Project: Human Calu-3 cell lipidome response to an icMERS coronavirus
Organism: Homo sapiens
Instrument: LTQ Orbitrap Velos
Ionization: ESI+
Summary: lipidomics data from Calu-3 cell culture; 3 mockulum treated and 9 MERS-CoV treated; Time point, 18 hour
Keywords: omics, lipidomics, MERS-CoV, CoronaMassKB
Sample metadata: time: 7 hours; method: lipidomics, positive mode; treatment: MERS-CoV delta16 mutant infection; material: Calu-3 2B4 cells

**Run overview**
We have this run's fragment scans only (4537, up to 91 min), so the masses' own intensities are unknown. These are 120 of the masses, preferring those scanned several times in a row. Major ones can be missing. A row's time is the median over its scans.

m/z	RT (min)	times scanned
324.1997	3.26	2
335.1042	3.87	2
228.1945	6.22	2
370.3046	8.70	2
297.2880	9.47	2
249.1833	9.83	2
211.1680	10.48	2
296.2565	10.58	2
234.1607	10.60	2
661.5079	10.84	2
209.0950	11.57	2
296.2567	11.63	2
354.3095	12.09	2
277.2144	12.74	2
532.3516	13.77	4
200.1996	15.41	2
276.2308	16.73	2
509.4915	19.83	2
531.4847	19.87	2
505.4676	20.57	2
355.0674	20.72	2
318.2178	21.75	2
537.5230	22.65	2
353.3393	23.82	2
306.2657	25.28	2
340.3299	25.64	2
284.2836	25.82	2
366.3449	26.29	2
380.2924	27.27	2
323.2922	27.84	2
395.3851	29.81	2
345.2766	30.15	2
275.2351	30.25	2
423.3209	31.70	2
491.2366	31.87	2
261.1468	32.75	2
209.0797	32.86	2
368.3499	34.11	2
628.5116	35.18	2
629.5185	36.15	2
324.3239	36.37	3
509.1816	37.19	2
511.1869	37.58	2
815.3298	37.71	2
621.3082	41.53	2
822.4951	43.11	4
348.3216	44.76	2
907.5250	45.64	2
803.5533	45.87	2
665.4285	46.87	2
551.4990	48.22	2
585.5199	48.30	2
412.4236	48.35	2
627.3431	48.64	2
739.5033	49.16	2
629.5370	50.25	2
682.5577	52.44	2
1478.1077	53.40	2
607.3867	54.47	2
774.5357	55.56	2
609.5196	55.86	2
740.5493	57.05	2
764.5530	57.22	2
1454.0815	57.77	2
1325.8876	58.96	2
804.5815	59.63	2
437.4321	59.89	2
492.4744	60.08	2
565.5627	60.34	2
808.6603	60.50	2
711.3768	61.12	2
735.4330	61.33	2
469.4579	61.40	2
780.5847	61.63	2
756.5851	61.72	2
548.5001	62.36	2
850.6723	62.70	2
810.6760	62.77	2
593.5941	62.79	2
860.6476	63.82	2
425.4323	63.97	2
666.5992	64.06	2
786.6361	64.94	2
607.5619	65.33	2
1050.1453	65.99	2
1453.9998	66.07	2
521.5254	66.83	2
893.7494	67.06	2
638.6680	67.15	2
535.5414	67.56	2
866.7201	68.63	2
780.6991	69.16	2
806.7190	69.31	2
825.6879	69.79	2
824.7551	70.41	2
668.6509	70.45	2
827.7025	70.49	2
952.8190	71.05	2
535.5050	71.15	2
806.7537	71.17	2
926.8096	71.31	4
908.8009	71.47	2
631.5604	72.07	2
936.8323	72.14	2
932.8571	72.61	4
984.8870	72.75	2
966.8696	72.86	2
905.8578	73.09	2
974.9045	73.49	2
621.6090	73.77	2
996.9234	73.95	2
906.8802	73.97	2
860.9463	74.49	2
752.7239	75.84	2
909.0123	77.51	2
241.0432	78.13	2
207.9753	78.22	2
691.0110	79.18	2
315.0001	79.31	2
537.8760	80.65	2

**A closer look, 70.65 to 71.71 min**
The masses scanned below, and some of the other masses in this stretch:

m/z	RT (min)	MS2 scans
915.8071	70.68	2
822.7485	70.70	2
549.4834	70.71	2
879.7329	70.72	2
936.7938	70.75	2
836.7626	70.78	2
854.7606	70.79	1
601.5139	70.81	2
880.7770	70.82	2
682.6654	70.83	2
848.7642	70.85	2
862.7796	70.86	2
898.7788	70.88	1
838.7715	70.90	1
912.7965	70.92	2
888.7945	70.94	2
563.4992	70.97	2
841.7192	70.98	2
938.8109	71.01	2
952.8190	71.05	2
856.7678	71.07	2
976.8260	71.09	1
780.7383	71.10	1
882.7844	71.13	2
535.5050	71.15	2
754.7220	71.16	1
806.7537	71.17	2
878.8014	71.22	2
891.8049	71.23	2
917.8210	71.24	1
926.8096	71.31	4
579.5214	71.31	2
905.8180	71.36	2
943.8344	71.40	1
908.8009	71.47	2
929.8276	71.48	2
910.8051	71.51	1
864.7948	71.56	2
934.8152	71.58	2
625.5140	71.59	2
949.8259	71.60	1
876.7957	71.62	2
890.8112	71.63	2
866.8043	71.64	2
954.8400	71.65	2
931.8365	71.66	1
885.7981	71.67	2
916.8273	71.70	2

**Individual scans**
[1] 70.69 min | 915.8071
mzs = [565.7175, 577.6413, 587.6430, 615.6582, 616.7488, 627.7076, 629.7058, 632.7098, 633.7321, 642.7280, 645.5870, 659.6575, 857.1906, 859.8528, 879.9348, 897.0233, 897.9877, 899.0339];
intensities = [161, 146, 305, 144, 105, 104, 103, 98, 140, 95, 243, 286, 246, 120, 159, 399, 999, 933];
Ion formula probably C57H107N2O6+. This ion alone may not settle the call.

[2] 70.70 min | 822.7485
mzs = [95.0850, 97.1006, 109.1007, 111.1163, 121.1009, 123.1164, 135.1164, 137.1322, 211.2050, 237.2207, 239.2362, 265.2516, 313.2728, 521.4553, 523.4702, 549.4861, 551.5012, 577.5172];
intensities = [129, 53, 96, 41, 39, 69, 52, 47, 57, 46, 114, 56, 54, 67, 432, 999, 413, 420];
Level 3: TG 48:1 | C51H96O6 | [M+NH4]+.
Peaks:
  95.0850: C7H11+
  97.1006: C7H13+
  109.1007: C8H13+
  111.1163: C8H15+
  123.1164: C9H15+
  135.1164: C10H15+
  137.1322: C10H17+
  211.2050: C14H27O+
  237.2207: C16H29O+
  239.2362: C16H31O+
  265.2516: C18H33O+
  313.2728: C19H37O3+
  521.4553: C33H61O4+
  523.4702: C33H63O4+
  549.4861: C35H65O4+
  551.5012: C35H67O4+
  577.5172: C37H69O4+

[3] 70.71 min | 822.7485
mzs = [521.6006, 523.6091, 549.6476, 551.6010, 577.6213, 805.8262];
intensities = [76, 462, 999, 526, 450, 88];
Ion formula probably C51H100NO6+. A better scan would help confirm this.

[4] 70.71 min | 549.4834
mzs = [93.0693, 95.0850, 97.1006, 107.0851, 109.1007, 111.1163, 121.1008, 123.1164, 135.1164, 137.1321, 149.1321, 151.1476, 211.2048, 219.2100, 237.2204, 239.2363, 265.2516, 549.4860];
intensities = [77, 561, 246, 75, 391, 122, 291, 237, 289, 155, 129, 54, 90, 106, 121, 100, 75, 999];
The ion is C35H65O4+. Likely class: Glycerolipids.
Peaks:
  93.0693: C7H9+
  95.0850: C7H11+
  97.1006: C7H13+
  107.0851: C8H11+
  109.1007: C8H13+
  111.1163: C8H15+
  121.1008: C9H13+
  123.1164: C9H15+
  135.1164: C10H15+
  137.1321: C10H17+
  149.1321: C11H17+
  151.1476: C11H19+
  211.2048: C14H27O+
  219.2100: C16H27+
  237.2204: C16H29O+
  239.2363: C16H31O+
  265.2516: C18H33O+
  549.4860: C35H65O4+ precursor

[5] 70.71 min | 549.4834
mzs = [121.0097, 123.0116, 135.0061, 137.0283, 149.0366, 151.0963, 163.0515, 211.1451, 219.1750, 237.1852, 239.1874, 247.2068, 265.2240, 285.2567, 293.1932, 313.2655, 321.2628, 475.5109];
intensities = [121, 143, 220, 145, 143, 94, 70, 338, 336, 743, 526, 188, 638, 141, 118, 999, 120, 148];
The ion is C35H65O4+. A better scan would help confirm this.

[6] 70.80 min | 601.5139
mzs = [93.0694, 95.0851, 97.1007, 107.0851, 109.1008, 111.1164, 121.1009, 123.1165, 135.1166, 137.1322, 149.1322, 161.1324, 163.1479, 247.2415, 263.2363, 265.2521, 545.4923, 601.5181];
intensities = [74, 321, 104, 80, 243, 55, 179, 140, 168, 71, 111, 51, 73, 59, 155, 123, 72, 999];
Ion C39H69O4+, likely [M+H-H2O]+ of C39H70O5; structure open.
Peaks:
  93.0694: C7H9+
  95.0851: C7H11+
  97.1007: C7H13+
  107.0851: C8H11+
  109.1008: C8H13+
  111.1164: C8H15+
  121.1009: C9H13+
  123.1165: C9H15+
  135.1166: C10H15+
  137.1322: C10H17+
  149.1322: C11H17+
  161.1324: C12H17+
  163.1479: C12H19+
  247.2415: C18H31+
  263.2363: C18H31O+
  265.2521: C18H33O+
  545.4923: C36H65O3+ (loss of C3H4O)
  601.5181: C39H69O4+ precursor

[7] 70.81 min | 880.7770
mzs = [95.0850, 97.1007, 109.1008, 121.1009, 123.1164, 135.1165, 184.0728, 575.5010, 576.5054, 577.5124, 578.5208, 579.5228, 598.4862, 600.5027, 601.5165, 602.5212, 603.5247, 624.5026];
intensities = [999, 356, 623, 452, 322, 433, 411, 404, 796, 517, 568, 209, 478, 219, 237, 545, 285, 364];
By mass alone: 135.1165 C10H15+, 123.1164 C9H15+, 121.1009 C9H13+, 109.1008 C8H13+, 97.1007 C7H13+, 95.0850 C7H11+.

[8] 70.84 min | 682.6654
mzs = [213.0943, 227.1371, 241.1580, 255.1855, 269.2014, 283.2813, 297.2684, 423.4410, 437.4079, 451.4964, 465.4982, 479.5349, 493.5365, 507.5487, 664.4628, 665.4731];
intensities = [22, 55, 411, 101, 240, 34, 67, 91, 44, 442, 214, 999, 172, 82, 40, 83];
Ion formula probably C43H88NO4+. A better scan would help confirm this. Some main peaks are unassigned, so the spectrum may be mixed.

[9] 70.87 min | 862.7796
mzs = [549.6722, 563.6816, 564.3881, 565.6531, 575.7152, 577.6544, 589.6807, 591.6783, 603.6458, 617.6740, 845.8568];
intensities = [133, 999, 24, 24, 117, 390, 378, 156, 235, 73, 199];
Ion formula probably C54H104NO6+.

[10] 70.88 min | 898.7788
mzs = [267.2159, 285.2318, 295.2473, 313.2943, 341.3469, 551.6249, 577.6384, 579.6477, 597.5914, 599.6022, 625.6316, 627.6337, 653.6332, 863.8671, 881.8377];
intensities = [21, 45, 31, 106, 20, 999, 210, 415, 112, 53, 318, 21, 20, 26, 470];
The ion is C57H104NO6+. A better scan would help confirm this.

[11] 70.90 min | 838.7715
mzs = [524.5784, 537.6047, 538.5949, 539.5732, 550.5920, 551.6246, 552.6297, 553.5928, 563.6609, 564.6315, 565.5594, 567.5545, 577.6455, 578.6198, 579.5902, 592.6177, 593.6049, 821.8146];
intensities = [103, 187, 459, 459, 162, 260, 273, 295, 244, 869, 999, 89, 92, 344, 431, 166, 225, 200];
Ion formula probably C52H102NO6+. The selected precursor is its M+2 isotope peak.

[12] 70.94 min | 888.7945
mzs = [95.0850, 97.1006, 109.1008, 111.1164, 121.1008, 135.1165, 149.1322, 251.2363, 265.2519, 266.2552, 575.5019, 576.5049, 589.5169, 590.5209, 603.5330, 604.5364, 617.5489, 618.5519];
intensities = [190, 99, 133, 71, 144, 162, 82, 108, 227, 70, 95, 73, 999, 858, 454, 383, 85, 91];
triacylglycerol; TG 53:3; C56H102O6; [M+NH4]+.
Peaks:
  95.0850: C7H11+
  97.1006: C7H13+
  109.1008: C8H13+
  111.1164: C8H15+
  121.1008: C9H13+
  135.1165: C10H15+
  149.1322: C11H17+
  251.2363: C17H31O+
  265.2519: C18H33O+
  575.5019: C37H67O4+
  589.5169: C38H69O4+
  603.5330: C39H71O4+
  617.5489: C40H73O4+

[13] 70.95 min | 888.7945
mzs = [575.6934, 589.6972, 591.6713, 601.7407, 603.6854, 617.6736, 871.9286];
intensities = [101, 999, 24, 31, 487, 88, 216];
The ion is C56H106NO6+. A better scan would help confirm this.

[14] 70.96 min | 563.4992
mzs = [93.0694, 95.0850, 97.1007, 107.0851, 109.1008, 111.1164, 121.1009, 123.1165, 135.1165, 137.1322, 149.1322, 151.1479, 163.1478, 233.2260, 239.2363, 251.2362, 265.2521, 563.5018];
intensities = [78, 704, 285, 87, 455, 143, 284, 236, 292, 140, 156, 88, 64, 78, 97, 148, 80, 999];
The ion is C36H67O4+. Likely class: Glycerolipids.
Peaks:
  93.0694: C7H9+
  95.0850: C7H11+
  97.1007: C7H13+
  107.0851: C8H11+
  109.1008: C8H13+
  111.1164: C8H15+
  121.1009: C9H13+
  123.1165: C9H15+
  135.1165: C10H15+
  137.1322: C10H17+
  149.1322: C11H17+
  151.1479: C11H19+
  163.1478: C12H19+
  233.2260: C17H29+
  239.2363: C16H31O+
  251.2362: C17H31O+
  265.2521: C18H33O+
  563.5018: C36H67O4+ precursor

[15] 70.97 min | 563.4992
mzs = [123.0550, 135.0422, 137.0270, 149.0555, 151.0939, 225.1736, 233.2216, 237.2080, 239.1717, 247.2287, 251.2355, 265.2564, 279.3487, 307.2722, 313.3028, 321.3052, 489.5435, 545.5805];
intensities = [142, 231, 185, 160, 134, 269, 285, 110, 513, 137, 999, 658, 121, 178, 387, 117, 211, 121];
Ion formula probably C36H67O4+.

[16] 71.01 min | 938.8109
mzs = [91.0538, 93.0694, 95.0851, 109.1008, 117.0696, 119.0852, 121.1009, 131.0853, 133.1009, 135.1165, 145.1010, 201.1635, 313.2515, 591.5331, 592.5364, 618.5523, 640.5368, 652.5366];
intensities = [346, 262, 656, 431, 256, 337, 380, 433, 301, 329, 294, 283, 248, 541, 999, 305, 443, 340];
Level 3: TG 57:6 | C60H104O6 | [M+NH4]+.
Peaks:
  91.0538: C7H7+
  93.0694: C7H9+
  95.0851: C7H11+
  109.1008: C8H13+
  117.0696: C9H9+
  119.0852: C9H11+
  121.1009: C9H13+
  131.0853: C10H11+
  133.1009: C10H13+
  135.1165: C10H15+
  145.1010: C11H13+
  201.1635: C15H21+
  313.2515: C22H33O+
  591.5331: C38H71O4+

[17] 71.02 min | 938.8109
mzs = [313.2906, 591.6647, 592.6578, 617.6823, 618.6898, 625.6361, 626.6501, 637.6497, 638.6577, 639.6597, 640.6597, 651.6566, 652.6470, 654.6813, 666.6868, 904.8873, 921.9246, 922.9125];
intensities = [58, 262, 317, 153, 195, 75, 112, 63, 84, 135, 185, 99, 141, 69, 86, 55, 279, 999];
Ion formula probably C60H108NO6+.

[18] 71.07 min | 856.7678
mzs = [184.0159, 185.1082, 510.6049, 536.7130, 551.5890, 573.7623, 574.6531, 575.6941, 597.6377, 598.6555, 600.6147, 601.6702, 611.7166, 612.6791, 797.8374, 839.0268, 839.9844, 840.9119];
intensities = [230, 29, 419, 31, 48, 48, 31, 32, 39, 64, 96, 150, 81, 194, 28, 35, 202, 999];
Ion formula probably C55H102NO5+. A better scan would help confirm this.

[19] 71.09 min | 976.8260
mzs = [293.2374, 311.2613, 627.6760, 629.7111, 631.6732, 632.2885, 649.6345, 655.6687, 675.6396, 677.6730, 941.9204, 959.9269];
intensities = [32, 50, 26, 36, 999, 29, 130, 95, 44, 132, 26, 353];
Ion formula probably C63H110NO6+.
Peaks:
  631.6732: C44H87O+
  675.6396: C48H83O+

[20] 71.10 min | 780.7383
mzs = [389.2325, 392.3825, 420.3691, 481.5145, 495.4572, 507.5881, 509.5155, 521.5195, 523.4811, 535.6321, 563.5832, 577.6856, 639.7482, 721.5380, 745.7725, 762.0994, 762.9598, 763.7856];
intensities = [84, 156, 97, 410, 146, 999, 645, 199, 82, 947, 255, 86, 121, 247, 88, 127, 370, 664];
Ion formula probably C49H98NO5+.

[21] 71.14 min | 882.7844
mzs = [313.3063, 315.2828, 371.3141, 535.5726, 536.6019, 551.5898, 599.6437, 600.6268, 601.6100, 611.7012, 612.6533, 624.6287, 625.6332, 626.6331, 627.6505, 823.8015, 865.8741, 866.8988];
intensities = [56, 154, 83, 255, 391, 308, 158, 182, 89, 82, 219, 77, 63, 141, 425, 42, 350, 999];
Ion formula probably C57H104NO5+. A better scan would help confirm this.

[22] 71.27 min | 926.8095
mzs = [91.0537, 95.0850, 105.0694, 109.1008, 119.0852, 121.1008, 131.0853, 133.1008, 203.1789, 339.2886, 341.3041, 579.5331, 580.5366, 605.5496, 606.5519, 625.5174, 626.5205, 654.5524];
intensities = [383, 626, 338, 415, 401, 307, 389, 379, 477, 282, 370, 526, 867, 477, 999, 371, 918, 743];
triacylglycerol; TG 56:5; C59H104O6; [M+NH4]+. Only the total of carbons and double bonds is known.
Peaks:
  91.0537: C7H7+
  95.0850: C7H11+
  105.0694: C8H9+
  109.1008: C8H13+
  119.0852: C9H11+
  121.1008: C9H13+
  131.0853: C10H11+
  133.1008: C10H13+
  203.1789: C15H23+
  339.2886: C21H39O3+
  341.3041: C21H41O3+
  579.5331: C37H71O4+
  605.5496: C39H73O4+
  625.5174: C41H69O4+

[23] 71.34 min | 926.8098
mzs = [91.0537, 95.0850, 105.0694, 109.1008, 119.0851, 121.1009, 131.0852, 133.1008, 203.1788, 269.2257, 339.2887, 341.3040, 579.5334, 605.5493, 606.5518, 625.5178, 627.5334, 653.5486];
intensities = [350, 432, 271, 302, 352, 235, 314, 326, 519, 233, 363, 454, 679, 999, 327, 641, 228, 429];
triacylglycerol; TG 56:5; C59H104O6; [M+NH4]+.
Peaks:
  91.0537: C7H7+
  95.0850: C7H11+
  105.0694: C8H9+
  109.1008: C8H13+
  119.0851: C9H11+
  121.1009: C9H13+
  131.0852: C10H11+
  133.1008: C10H13+
  203.1788: C15H23+
  269.2257: C20H29+
  339.2887: C21H39O3+
  341.3040: C21H41O3+
  579.5334: C37H71O4+
  605.5493: C39H73O4+
  625.5178: C41H69O4+
  627.5334: C41H71O4+
  653.5486: C43H73O4+

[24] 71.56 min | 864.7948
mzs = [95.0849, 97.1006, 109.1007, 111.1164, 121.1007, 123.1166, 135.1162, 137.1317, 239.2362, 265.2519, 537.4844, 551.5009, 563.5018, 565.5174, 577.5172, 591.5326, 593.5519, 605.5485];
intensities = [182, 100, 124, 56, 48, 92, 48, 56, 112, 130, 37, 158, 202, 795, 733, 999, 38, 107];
[M+NH4]+ of TG 51:1, C54H102O6 (rule-based lipid annotation).
Peaks:
  95.0849: C7H11+
  97.1006: C7H13+
  109.1007: C8H13+
  111.1164: C8H15+
  121.1007: C9H13+
  123.1166: C9H15+
  135.1162: C10H15+
  137.1317: C10H17+
  239.2362: C16H31O+
  265.2519: C18H33O+
  551.5009: C35H67O4+
  563.5018: C36H67O4+
  565.5174: C36H69O4+
  577.5172: C37H69O4+
  591.5326: C38H71O4+
  605.5485: C39H73O4+

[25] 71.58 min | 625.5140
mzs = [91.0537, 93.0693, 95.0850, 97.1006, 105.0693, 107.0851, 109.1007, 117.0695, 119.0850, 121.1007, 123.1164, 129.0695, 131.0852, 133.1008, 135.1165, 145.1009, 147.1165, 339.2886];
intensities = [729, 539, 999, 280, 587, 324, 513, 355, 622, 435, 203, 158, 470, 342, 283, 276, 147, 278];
The ion is C41H69O4+. Likely class: Glycerolipids.
Peaks:
  91.0537: C7H7+
  93.0693: C7H9+
  95.0850: C7H11+
  97.1006: C7H13+
  105.0693: C8H9+
  107.0851: C8H11+
  109.1007: C8H13+
  117.0695: C9H9+
  119.0850: C9H11+
  121.1007: C9H13+
  123.1164: C9H15+
  129.0695: C10H9+
  131.0852: C10H11+
  133.1008: C10H13+
  135.1165: C10H15+
  145.1009: C11H13+
  147.1165: C11H15+
  339.2886: C21H39O3+

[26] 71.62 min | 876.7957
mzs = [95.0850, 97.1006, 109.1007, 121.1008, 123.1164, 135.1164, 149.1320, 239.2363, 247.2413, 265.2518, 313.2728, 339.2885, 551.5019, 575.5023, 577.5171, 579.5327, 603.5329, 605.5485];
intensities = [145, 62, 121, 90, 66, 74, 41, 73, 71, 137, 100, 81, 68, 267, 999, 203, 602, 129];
Level 3: TG 52:2 | C55H102O6 | [M+NH4]+.
Peaks:
  95.0850: C7H11+
  97.1006: C7H13+
  109.1007: C8H13+
  121.1008: C9H13+
  123.1164: C9H15+
  135.1164: C10H15+
  149.1320: C11H17+
  239.2363: C16H31O+
  247.2413: C18H31+
  265.2518: C18H33O+
  313.2728: C19H37O3+
  339.2885: C21H39O3+
  551.5019: C35H67O4+
  575.5023: C37H67O4+
  577.5171: C37H69O4+
  579.5327: C37H71O4+
  603.5329: C39H71O4+
  605.5485: C39H73O4+

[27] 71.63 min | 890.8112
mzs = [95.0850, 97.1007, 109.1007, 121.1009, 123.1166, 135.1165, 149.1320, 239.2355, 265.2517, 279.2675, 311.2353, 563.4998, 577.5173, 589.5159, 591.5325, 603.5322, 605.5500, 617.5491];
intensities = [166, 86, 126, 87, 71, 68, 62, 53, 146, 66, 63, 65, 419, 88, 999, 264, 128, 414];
Lipid: TG 53:2 (C56H104O6, [M+NH4]+).
Peaks:
  95.0850: C7H11+
  97.1007: C7H13+
  109.1007: C8H13+
  121.1009: C9H13+
  123.1166: C9H15+
  135.1165: C10H15+
  149.1320: C11H17+
  239.2355: C16H31O+
  265.2517: C18H33O+
  279.2675: C19H35O+
  311.2353: C22H31O+
  563.4998: C36H67O4+
  577.5173: C37H69O4+
  589.5159: C38H69O4+
  591.5325: C38H71O4+
  603.5322: C39H71O4+
  605.5500: C39H73O4+
  617.5491: C40H73O4+

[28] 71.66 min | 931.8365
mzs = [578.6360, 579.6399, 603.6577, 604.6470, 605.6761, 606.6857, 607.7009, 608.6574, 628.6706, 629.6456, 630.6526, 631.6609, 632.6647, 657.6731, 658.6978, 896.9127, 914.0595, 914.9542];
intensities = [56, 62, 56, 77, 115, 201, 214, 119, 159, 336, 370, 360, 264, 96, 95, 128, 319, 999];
The ion is C58H111N2O6+. This ion alone may not settle the call.

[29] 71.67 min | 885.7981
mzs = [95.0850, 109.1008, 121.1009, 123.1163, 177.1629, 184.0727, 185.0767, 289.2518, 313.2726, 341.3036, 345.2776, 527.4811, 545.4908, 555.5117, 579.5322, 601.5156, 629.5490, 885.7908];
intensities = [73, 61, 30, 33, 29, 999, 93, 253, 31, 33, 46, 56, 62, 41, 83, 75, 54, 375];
By mass alone: 109.1008 C8H13+, 95.0850 C7H11+.

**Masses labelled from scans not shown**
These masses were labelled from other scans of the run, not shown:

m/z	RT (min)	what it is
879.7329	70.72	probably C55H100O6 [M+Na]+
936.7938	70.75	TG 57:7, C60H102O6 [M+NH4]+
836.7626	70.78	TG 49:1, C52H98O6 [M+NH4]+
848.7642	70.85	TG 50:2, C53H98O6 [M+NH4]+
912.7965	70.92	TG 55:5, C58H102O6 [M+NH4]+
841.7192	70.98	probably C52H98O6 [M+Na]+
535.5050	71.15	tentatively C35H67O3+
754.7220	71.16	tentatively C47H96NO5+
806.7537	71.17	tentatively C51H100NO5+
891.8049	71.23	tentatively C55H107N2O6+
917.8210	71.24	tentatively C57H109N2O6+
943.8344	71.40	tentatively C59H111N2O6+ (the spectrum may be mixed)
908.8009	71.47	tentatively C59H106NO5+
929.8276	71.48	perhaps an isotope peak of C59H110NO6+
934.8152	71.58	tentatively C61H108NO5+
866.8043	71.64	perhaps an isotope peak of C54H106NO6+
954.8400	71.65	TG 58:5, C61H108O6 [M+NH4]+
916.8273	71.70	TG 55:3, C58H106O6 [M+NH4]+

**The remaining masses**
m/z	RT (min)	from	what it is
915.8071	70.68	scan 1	tentatively C57H107N2O6+
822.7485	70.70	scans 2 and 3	TG 48:1, C51H96O6 [M+NH4]+
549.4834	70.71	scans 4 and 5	C35H65O4+
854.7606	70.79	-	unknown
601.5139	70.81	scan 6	probably C39H70O5 [M+H-H2O]+
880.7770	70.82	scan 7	unknown
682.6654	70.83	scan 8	tentatively C43H88NO4+ (the spectrum may be mixed)
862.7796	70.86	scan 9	tentatively C54H104NO6+
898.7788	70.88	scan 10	probably C57H104NO6+
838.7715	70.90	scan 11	perhaps an isotope peak of C52H102NO6+
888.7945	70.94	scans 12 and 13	TG 53:3, C56H102O6 [M+NH4]+
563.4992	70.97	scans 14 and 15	C36H67O4+
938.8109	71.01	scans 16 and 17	TG 57:6, C60H104O6 [M+NH4]+
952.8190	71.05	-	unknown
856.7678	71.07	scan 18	tentatively C55H102NO5+
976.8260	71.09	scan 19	tentatively C63H110NO6+
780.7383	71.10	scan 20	tentatively C49H98NO5+
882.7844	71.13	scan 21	tentatively C57H104NO5+
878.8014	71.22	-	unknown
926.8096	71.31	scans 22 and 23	TG 56:5, C59H104O6 [M+NH4]+
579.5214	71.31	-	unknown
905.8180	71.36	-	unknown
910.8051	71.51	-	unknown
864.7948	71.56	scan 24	TG 51:1, C54H102O6 [M+NH4]+
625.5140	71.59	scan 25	C41H69O4+
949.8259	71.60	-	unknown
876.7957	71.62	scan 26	TG 52:2, C55H102O6 [M+NH4]+
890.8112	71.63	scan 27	TG 53:2, C56H104O6 [M+NH4]+
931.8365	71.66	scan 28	probably C58H111N2O6+
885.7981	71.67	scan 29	unknown